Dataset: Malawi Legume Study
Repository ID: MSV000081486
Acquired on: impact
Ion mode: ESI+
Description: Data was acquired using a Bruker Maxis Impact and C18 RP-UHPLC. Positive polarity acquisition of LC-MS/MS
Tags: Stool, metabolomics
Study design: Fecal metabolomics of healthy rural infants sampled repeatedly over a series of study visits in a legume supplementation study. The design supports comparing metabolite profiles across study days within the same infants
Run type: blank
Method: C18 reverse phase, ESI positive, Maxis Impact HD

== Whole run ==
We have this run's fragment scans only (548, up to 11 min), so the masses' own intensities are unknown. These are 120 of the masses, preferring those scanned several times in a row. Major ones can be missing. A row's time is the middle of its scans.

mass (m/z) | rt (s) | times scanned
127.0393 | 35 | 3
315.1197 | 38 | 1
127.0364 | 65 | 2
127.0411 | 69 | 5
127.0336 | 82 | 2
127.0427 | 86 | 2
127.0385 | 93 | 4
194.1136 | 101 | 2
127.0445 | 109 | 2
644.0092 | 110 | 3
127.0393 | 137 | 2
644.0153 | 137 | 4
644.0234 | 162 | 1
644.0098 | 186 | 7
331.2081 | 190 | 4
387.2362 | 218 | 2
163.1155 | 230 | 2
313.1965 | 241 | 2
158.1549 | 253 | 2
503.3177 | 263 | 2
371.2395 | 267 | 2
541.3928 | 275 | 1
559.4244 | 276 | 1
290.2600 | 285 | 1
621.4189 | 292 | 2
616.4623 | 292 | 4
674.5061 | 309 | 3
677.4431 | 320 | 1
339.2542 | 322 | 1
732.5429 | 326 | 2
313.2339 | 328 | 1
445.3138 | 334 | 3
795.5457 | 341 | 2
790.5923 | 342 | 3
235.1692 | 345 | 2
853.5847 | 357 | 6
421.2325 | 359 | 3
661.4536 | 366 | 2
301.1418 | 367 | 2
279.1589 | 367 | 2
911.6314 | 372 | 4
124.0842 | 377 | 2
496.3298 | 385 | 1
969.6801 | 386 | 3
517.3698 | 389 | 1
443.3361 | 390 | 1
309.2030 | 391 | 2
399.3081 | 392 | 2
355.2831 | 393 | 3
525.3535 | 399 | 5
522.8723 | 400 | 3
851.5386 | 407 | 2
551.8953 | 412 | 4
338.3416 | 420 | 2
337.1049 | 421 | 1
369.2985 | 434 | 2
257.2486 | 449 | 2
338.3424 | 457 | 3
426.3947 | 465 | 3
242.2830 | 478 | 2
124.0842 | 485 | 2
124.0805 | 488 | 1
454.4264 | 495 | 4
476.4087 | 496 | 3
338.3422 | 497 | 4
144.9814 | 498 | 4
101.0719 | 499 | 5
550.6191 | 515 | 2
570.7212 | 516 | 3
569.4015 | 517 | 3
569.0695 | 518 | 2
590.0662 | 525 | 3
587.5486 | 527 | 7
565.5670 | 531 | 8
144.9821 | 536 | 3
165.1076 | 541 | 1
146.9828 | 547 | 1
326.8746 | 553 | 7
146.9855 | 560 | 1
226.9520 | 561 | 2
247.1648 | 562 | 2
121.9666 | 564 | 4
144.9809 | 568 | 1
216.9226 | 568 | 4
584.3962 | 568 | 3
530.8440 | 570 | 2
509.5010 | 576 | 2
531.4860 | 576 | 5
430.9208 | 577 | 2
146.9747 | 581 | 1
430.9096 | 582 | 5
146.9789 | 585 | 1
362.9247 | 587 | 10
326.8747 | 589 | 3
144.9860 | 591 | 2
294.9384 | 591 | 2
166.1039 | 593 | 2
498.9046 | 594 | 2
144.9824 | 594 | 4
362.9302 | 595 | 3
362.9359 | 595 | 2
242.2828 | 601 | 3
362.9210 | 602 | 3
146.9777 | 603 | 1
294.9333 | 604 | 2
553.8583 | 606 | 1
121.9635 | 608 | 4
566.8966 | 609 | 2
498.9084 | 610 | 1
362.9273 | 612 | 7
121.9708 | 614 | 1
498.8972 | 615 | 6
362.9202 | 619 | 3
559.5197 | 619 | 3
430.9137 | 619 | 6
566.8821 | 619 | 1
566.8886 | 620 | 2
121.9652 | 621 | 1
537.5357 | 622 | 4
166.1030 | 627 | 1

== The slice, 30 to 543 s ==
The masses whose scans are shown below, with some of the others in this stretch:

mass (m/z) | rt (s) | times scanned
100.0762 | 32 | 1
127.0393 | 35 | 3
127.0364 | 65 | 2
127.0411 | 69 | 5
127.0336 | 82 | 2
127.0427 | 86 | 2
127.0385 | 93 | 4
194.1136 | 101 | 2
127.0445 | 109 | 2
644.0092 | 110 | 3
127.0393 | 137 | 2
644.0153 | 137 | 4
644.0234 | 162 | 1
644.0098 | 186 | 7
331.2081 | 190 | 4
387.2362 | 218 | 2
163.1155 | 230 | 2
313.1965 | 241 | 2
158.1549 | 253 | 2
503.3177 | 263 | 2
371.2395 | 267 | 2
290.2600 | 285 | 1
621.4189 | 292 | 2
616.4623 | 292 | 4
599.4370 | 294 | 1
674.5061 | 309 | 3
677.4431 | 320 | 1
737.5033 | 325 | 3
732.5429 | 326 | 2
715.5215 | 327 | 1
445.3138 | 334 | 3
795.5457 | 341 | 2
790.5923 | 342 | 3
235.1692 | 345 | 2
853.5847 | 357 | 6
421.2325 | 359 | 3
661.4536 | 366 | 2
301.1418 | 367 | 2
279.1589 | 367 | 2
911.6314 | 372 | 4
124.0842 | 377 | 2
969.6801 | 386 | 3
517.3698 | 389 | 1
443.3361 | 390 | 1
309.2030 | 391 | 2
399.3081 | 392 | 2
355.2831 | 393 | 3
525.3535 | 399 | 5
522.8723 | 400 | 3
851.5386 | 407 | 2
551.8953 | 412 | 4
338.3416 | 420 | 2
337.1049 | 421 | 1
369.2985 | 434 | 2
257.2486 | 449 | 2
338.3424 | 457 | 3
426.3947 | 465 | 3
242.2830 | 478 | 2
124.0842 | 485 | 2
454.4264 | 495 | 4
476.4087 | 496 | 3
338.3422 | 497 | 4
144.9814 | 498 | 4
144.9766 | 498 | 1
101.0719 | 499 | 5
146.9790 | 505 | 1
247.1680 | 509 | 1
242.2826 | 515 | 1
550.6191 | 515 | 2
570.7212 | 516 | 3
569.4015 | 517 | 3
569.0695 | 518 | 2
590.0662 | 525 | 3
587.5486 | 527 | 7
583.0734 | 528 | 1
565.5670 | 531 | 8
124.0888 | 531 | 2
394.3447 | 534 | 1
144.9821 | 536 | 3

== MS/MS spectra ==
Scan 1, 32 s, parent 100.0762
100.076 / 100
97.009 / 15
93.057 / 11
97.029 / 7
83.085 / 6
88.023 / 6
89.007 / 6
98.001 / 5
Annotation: Ion formula C5H10NO+; adduct and structure open. A better scan would help confirm this.

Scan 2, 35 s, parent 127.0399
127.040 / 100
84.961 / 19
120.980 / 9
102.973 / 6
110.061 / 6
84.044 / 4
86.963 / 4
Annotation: Best ion formula, uncertain: C6H7O3+. A better scan would help confirm this.

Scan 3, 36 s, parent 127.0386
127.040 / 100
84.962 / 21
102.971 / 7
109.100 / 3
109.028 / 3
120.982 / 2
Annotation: Reads as inorganic or metal-containing ion. Estimated probability 0.80.

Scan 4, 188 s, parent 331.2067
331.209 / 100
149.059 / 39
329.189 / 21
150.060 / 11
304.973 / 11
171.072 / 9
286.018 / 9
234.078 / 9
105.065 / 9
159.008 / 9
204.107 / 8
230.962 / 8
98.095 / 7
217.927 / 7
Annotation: No confident match or formula.

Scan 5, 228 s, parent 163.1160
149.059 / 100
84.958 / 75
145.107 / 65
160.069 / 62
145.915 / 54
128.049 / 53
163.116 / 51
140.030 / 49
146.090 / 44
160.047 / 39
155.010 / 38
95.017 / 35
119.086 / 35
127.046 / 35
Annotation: Precursor loses NH3 to 146.090.

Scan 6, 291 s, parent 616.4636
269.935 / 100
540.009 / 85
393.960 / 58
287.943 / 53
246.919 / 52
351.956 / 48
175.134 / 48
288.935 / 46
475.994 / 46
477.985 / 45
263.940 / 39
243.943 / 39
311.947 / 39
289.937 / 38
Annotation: Ion formula C30H66NO11+; adduct and structure open. A better scan would help confirm this. Much of the strong signal is not assigned to this ion.

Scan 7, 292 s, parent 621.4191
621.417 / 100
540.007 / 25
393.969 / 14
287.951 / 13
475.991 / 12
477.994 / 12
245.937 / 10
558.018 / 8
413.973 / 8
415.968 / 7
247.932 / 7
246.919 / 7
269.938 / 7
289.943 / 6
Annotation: Best ion formula, uncertain: C30H62NaO11+. Another ion of the same compound would help confirm this.

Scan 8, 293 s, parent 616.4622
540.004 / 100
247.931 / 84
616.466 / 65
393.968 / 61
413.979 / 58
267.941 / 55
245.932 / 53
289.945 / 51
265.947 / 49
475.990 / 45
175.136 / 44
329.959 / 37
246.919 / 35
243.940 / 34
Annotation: Best ion formula, uncertain: C30H66NO11+. A better scan would help confirm this. Much of the strong signal is not assigned to this ion.

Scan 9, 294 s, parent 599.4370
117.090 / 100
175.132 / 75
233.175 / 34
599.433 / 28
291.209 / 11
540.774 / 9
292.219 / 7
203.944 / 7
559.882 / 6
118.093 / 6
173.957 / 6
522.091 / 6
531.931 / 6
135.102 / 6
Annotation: [M+H]+ of C30H62O11; best candidate, uncertain: PPG (10), CC(O)COC(C)COC(C)COC(C)COC(C)COC(C)COC(C)COC(C)COC(C)COC(C)CO. Estimated probability 0.63. Class: Organooxygen compounds.
Peak formulas, by exact mass:
599.433 = C30H63O11+ precursor
291.209 = C22H27+
233.175 = C12H25O4+
175.132 = C9H19O3+
135.102 = C6H15O3+
117.090 = C6H13O2+
Candidates for C30H62O11 [M+H]+, with the chance of each:
PPG (10), CC(O)COC(C)COC(C)COC(C)COC(C)COC(C)COC(C)COC(C)COC(C)COC(C)CO (63%)
CC(O)COC(C)COC(C)COC(C)COC(C)COCC(C)OCC(C)OCC(C)OCC(C)OCC(C)O (15%)
other (22%)

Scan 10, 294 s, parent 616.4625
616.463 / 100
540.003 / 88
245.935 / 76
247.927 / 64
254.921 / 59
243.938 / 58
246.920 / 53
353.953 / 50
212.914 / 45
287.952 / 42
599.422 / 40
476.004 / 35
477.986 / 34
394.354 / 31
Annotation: Best ion formula, uncertain: C30H66NO11+. A better scan would help confirm this. Much of the strong signal is not assigned to this ion.

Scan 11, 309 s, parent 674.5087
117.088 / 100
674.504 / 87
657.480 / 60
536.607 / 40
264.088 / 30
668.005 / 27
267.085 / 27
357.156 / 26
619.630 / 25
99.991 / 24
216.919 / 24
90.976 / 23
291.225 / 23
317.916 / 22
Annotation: Best ion formula, uncertain: C33H72NO12+. A better scan would help confirm this. Much of the strong signal is not assigned to this ion.

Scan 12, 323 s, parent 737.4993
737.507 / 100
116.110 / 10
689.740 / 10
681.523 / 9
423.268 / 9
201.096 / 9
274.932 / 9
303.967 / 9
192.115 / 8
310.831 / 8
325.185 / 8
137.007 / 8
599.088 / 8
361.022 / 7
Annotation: Best ion formula, uncertain: C36H74NaO13+. Another ion of the same compound would help confirm this.

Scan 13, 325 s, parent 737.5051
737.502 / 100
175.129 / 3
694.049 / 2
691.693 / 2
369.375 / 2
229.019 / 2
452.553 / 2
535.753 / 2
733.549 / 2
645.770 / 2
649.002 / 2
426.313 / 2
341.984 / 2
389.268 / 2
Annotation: Ion formula C36H74NaO13+; adduct and structure open. Another ion of the same compound would help confirm this.

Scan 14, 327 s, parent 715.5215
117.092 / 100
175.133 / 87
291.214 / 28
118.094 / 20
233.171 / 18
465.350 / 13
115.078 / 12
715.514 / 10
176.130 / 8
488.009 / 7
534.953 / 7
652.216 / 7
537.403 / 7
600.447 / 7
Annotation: [M+H]+ of C36H74O13; best candidate, uncertain: PPG (12), CC(O)COC(C)COC(C)COC(C)COC(C)COC(C)COC(C)COC(C)COC(C)COC(C)COC(C)COC(C)CO. Estimated probability 0.65. Class: Organooxygen compounds.
Peak formulas, by exact mass:
715.514 = C36H75O13+ precursor
537.403 = C28H57O9+
175.133 = C9H19O3+
117.092 = C6H13O2+
Candidates for C36H74O13 [M+H]+, with the chance of each:
PPG (12), CC(O)COC(C)COC(C)COC(C)COC(C)COC(C)COC(C)COC(C)COC(C)COC(C)COC(C)COC(C)CO (65%)
other (35%)

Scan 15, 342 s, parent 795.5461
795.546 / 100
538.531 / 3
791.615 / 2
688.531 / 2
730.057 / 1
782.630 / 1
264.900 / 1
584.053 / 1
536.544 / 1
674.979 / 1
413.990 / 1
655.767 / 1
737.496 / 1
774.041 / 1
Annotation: Best ion formula, uncertain: C39H80NaO14+. Another ion of the same compound would help confirm this.

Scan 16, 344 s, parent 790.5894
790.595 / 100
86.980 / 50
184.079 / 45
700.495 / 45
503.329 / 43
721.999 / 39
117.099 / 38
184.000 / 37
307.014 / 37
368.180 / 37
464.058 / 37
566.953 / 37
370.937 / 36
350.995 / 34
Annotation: Best ion formula, uncertain: C39H84NO14+. Another ion of the same compound would help confirm this. Much of the strong signal is not assigned to this ion.

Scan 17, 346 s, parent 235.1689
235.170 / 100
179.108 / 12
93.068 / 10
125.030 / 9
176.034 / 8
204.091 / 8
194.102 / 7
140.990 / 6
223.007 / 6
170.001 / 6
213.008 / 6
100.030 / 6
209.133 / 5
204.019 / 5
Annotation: Best ion formula, uncertain: C15H23O2+. A better scan would help confirm this.

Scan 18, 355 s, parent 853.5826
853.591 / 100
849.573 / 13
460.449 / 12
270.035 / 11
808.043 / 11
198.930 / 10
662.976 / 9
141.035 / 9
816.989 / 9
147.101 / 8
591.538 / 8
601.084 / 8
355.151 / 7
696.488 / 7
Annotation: Best ion formula, uncertain: C42H86NaO15+. Another ion of the same compound would help confirm this.

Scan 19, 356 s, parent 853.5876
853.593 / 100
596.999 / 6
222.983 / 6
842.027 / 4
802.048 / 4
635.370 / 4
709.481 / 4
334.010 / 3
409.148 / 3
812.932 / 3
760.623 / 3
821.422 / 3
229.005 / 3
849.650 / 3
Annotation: Ion formula C42H86NaO15+; adduct and structure open. Another ion of the same compound would help confirm this.

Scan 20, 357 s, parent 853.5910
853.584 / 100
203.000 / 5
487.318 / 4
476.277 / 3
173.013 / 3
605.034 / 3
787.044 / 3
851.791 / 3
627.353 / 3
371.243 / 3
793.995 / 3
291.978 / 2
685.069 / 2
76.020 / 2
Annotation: Ion formula C42H86NaO15+; adduct and structure open. Another ion of the same compound would help confirm this.

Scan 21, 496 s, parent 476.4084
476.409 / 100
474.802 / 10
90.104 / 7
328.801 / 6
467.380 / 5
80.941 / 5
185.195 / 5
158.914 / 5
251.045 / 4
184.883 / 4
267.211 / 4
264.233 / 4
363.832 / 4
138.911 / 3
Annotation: Ion formula C28H55NNaO3+; adduct and structure open. Another ion of the same compound would help confirm this.

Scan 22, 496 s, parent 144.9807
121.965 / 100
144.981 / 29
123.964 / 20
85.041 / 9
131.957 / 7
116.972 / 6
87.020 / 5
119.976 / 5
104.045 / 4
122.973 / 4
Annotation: Reads as inorganic or metal-containing ion. Estimated probability 0.80.

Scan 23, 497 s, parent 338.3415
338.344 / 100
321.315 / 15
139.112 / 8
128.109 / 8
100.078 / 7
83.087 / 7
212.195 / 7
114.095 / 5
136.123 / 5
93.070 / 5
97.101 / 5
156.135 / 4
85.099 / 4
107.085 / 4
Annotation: Ion formula C22H44NO+; adduct and structure open.

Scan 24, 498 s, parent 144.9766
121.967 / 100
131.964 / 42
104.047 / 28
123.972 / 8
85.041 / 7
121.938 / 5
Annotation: Reads as inorganic or metal-containing ion. Estimated probability 0.80.

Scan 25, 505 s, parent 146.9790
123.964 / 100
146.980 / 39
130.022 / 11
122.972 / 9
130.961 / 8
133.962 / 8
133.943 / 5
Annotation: Reads as inorganic or metal-containing ion. Estimated probability 0.80.

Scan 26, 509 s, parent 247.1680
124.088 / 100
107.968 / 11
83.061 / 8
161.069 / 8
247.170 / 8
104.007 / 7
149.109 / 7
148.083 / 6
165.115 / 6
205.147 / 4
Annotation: Best ion formula, uncertain: C12H19N6+. A better scan would help confirm this. Estimated probability 0.77.
Peak formulas, by exact mass:
247.170 = C12H19N6+ precursor
124.088 = C6H10N3+
83.061 = C4H7N2+

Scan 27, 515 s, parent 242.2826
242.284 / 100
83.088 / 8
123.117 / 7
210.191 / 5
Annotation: Ion formula C16H36N+; adduct and structure open. A better scan would help confirm this.

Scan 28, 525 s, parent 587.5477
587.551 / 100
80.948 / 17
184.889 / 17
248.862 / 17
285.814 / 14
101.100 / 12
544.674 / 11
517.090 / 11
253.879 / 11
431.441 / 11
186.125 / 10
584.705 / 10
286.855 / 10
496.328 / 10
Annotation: Best ion formula, uncertain: C36H72N2NaO2+. Another ion of the same compound would help confirm this. Much of the strong signal is not assigned to this ion.

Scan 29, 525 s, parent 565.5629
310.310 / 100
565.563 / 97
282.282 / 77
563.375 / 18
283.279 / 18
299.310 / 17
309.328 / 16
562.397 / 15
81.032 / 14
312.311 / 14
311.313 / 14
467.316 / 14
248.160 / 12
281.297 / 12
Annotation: Ion formula C36H73N2O2+; adduct and structure open. A better scan would help confirm this.

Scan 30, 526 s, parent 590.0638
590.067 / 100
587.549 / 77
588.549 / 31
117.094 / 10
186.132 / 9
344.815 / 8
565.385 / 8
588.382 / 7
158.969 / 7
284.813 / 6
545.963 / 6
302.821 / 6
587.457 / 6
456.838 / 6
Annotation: Reads as inorganic or metal-containing ion. A better scan would help confirm this. Estimated probability 0.78.

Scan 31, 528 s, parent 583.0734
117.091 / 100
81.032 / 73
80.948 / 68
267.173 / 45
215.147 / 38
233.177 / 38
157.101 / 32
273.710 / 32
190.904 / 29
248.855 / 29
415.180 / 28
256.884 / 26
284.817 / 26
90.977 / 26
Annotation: Reads as inorganic or metal-containing ion. A better scan would help confirm this. Estimated probability 0.76.

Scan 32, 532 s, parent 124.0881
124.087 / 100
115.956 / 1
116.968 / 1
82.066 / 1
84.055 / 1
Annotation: Best ion formula, uncertain: C6H10N3+. A better scan would help confirm this.

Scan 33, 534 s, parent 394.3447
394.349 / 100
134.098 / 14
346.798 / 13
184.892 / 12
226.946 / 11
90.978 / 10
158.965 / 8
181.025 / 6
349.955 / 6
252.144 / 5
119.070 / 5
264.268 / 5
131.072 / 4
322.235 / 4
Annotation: Ion formula C28H44N+; adduct and structure open. A better scan would help confirm this.

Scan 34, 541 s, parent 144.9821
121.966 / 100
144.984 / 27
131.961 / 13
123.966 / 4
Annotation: Reads as inorganic or metal-containing ion. Estimated probability 0.80.

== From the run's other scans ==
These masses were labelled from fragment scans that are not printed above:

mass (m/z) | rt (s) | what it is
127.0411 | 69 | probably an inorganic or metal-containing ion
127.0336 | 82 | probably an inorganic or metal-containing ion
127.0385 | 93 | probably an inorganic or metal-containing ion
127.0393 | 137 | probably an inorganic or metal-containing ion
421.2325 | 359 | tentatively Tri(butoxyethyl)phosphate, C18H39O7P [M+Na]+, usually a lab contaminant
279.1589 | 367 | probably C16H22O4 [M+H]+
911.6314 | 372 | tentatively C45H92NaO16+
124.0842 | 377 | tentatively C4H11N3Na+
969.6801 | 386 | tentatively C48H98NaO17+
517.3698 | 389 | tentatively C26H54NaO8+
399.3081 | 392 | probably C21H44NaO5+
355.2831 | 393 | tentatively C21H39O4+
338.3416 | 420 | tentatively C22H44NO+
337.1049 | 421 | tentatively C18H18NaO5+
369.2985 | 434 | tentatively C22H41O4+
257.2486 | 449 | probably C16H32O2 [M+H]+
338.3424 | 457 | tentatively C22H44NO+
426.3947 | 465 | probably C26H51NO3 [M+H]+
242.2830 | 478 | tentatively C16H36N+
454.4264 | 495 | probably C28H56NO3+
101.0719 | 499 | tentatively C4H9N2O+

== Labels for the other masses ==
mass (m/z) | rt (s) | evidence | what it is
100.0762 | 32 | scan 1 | probably C5H10NO+
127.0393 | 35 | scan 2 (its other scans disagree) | tentatively C6H7O3+
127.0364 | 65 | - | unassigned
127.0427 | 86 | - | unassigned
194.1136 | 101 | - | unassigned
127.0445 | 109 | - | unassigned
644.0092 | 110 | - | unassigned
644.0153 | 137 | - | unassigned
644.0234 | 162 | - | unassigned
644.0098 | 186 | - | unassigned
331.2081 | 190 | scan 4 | unassigned
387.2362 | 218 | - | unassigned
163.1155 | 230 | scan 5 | unassigned
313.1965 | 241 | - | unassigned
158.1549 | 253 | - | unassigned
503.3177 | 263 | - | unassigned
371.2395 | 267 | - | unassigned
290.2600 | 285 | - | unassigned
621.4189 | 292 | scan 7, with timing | probably [M+Na]+ of the molecule that gives 599.4370 (tentatively PPG (10)), usually a lab contaminant
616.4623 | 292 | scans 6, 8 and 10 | probably C30H66NO11+ (the spectrum may be mixed)
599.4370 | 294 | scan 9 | tentatively PPG (10), C30H62O11 [M+H]+, usually a lab contaminant
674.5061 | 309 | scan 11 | tentatively C33H72NO12+ (the spectrum may be mixed)
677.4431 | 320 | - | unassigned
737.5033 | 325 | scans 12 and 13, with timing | probably [M+Na]+ of the molecule that gives 715.5215 (tentatively PPG (12)), usually a lab contaminant
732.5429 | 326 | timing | probably [M+NH4]+ of the molecule that gives 715.5215 (tentatively PPG (12)), usually a lab contaminant
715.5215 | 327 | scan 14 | tentatively PPG (12), C36H74O13 [M+H]+, usually a lab contaminant
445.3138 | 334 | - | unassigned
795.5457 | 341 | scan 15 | tentatively C39H80NaO14+
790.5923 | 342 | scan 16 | tentatively C39H84NO14+ (the spectrum may be mixed)
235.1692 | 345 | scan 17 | tentatively C15H23O2+
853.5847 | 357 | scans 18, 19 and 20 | tentatively C42H86NaO15+
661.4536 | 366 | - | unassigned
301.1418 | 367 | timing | probably [M+Na]+ of the molecule that gives 279.1589 (C16H22O4)
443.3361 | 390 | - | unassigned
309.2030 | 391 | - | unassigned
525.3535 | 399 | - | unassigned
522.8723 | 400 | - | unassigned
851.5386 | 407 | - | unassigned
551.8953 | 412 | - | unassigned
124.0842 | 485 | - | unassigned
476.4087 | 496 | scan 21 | probably C28H55NNaO3+
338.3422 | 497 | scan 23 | probably C22H44NO+
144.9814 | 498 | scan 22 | probably an inorganic or metal-containing ion
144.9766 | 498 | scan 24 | probably an inorganic or metal-containing ion
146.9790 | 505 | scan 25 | probably an inorganic or metal-containing ion
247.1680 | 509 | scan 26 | tentatively C12H19N6+
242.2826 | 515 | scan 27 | probably C16H36N+
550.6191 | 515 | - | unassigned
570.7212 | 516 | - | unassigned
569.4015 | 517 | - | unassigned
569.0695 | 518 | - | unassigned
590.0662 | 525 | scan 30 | probably an inorganic or metal-containing ion
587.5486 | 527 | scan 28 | tentatively C36H72N2NaO2+ (the spectrum may be mixed)
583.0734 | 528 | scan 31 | probably an inorganic or metal-containing ion
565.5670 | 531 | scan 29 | probably C36H73N2O2+
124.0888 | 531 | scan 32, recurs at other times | tentatively C6H10N3+ (perhaps background, or a peak's tail)
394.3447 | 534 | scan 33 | probably C28H44N+
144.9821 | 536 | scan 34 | probably an inorganic or metal-containing ion

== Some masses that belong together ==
- At 294 s, 2 masses probably come from one molecule, tentatively PPG (10) (C30H62O11), usually a lab contaminant: 599.4370 [M+H]+ and 621.4189 [M+Na]+.
- At 327 s, 3 masses probably come from one molecule, tentatively PPG (12) (C36H74O13), usually a lab contaminant: 715.5215 [M+H]+, 737.5033 [M+Na]+ and 732.5429 [M+NH4]+.
- At 367 s, 2 masses probably come from one molecule, C16H22O4: 279.1589 [M+H]+ and 301.1418 [M+Na]+.